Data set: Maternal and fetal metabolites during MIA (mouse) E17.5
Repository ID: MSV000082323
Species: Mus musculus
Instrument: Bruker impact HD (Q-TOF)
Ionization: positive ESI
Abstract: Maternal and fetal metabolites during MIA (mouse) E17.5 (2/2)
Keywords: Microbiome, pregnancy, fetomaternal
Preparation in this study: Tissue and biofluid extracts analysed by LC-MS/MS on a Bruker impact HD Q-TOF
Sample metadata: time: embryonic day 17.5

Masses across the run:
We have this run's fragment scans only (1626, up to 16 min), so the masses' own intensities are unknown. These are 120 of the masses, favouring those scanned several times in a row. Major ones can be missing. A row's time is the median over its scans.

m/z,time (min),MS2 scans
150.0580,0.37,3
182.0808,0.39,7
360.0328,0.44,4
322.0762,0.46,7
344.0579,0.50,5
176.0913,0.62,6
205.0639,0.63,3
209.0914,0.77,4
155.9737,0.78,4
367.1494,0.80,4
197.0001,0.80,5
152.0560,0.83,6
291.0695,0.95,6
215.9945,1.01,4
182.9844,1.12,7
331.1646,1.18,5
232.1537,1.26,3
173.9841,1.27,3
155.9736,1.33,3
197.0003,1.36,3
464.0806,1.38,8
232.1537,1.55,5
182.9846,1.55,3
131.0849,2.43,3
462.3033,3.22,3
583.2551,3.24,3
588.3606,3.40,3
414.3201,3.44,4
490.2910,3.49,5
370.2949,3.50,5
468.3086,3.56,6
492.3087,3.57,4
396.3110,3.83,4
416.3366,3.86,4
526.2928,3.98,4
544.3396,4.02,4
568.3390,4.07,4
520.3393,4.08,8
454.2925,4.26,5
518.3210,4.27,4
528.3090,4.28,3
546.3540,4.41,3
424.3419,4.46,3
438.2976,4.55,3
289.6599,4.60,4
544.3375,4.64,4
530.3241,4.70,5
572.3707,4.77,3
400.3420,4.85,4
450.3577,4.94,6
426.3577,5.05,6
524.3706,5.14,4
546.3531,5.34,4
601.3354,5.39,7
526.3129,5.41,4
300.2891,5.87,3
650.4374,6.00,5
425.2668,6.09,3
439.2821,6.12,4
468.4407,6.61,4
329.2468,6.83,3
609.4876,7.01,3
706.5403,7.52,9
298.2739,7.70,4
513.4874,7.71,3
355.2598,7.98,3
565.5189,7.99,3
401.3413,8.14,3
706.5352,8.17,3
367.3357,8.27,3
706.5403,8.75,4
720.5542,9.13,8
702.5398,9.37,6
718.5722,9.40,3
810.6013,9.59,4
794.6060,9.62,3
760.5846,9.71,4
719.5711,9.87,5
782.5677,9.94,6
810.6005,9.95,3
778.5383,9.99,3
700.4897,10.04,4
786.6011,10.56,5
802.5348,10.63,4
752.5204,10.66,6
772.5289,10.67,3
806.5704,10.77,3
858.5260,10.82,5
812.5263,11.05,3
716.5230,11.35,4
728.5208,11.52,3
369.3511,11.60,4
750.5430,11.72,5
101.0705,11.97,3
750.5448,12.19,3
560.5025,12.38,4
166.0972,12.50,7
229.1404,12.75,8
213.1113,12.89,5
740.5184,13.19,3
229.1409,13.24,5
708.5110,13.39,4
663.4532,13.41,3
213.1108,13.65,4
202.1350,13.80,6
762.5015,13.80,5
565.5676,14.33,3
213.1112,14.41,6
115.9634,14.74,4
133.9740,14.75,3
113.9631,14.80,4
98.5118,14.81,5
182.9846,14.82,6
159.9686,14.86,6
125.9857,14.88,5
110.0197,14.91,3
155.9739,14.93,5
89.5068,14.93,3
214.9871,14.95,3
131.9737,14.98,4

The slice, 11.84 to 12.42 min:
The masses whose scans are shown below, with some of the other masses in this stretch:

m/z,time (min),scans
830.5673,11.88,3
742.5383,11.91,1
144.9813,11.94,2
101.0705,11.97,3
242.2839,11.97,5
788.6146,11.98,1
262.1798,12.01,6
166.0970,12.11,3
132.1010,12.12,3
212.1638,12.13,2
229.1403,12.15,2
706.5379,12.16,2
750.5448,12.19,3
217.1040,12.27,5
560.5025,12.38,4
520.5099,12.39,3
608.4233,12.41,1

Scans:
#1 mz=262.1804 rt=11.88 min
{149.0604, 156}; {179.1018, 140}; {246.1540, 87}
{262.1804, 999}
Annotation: Tentative composition C16H24NO2+. A better scan would help confirm this.

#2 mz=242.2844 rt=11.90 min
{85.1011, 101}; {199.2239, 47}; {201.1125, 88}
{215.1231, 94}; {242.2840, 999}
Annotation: The ion is C16H36N+.

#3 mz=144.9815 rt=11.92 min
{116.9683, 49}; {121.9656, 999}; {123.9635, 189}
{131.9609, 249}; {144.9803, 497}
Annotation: Reads as inorganic or metal-containing ion. (p = 0.80)

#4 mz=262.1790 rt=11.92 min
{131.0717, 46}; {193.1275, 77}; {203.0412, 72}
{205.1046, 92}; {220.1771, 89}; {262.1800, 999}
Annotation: Tentative composition C16H24NO2+. A better scan would help confirm this.

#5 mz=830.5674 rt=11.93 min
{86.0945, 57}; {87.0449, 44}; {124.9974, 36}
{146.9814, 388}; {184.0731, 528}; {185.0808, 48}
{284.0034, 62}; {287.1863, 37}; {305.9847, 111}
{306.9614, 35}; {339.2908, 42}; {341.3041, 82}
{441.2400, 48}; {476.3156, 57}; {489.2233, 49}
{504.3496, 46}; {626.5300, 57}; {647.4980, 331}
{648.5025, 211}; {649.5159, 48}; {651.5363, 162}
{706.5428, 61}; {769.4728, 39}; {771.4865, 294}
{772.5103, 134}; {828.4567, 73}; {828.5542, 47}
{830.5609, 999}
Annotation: Tentative composition C46H82NNaO8P+. (p = 0.74). Likely class: Glycerophospholipids.
Peak formulas, by exact mass: 146.9814 C2H5NaO4P+; 185.0808 C9H13O4+; 284.0034 C9H10NaO7P+•; 287.1863 C15H27O5+; 341.3041 C21H41O3+; 651.5363 C43H71O4+; 706.5428 C45H72NO5+; 830.5609 C46H82NNaO8P+ precursor

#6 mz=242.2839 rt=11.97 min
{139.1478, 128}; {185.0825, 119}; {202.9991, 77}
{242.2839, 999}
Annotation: The ion is C16H36N+.

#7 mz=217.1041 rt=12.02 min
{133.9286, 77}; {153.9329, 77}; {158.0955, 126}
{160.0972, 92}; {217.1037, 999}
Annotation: Reads as inorganic or metal-containing ion. A better scan would help confirm this. (p = 0.67)

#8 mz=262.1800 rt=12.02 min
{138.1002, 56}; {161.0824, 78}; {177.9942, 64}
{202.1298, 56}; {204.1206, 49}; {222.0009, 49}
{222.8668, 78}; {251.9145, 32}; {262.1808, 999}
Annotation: Tentative composition C16H24NO2+.

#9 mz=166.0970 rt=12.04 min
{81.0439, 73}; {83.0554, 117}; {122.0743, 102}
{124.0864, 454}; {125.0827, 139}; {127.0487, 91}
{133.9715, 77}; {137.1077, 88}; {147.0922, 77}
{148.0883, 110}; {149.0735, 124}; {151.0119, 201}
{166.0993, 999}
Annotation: Losses from the precursor: C2H2O to 124.0864. Fragments with one fitting formula: 124.0864 C6H10N3+, 81.0439 C4H5N2+. No confident formula. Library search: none.

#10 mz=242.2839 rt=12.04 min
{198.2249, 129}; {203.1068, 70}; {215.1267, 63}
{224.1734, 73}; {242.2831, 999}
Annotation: The ion is C16H36N+.

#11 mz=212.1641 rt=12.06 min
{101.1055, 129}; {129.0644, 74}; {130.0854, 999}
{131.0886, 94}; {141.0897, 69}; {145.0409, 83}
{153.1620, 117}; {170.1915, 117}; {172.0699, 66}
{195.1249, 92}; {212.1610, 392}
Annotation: C12H22NO2+; most likely C12H21NO2 as [M+H]+. No structure assigned. A better scan would help confirm this. (p = 0.78).
Peak formulas, by exact mass: 130.0854 C6H12NO2+; 141.0897 C8H13O2+

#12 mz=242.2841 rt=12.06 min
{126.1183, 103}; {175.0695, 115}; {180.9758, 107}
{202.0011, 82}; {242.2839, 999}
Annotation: The ion is C16H36N+.

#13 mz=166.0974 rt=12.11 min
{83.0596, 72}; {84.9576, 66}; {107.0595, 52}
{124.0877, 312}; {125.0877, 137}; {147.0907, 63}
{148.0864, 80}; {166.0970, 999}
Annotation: C8H12N3O+; most likely C8H11N3O as [M+H]+. No structure assigned.

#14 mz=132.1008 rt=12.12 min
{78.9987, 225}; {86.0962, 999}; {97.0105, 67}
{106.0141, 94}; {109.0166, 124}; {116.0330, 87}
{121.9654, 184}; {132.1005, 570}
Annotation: Losses from the precursor: CH2O2 to 86.0962. Fragments with one fitting formula: 86.0962 C5H12N+. Possible markers: 86.0962 (leucine or isoleucine immonium). No confident formula. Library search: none.

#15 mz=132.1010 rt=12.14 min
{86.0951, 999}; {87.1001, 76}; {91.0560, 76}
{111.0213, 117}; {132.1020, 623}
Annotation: Tentative composition C6H14NO2+. A better scan would help confirm this.

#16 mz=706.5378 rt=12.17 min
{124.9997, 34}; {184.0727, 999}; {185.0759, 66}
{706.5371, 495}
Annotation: C38H77NO8P+; most likely C38H76NO8P as [M+H]+. No structure assigned. (p = 1.00). Likely class: Glycerophospholipids.
Peak formulas, by exact mass: 184.0727 C5H15NO4P+; 706.5371 C38H77NO8P+ precursor

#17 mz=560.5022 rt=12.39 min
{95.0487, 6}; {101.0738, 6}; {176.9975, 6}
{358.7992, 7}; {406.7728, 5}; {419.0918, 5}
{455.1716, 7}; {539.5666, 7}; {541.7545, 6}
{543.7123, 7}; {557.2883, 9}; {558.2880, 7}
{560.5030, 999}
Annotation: Tentative composition C36H66NO3+. A better scan would help confirm this.

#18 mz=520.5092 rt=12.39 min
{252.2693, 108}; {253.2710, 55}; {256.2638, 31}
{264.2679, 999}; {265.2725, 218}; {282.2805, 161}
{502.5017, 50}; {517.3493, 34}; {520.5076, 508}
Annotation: ceramide; Cer 18:1;O2/16:0; C34H67NO3; [M+H-H2O]+.
Peak formulas, by exact mass: 252.2693 C17H34N+; 264.2679 C18H34N+; 520.5076 C34H66NO2+ precursor

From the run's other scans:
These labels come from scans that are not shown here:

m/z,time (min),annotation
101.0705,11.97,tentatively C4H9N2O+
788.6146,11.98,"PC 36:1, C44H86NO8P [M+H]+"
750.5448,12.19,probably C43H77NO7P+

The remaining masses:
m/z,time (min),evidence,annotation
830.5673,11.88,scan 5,tentatively C46H82NNaO8P+
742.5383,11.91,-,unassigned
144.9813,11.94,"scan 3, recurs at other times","probably an inorganic or metal-containing ion (perhaps background, or a peak's tail)"
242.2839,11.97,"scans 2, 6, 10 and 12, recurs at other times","probably C16H36N+ (perhaps background, or a peak's tail)"
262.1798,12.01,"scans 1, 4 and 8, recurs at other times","tentatively C16H24NO2+ (perhaps background, or a peak's tail)"
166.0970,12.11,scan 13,probably C8H11N3O [M+H]+
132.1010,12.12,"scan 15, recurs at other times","tentatively C6H14NO2+ (perhaps background, or a peak's tail)"
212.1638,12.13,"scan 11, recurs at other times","probably C12H21NO2 [M+H]+ (perhaps background, or a peak's tail)"
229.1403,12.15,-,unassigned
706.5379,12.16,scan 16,probably C38H76NO8P [M+H]+
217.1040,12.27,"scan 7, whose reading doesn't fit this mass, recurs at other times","unassigned (perhaps background, or a peak's tail)"
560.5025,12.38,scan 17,tentatively C36H66NO3+
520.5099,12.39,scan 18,"Cer 18:1;O2/16:0, C34H67NO3 [M+H-H2O]+"
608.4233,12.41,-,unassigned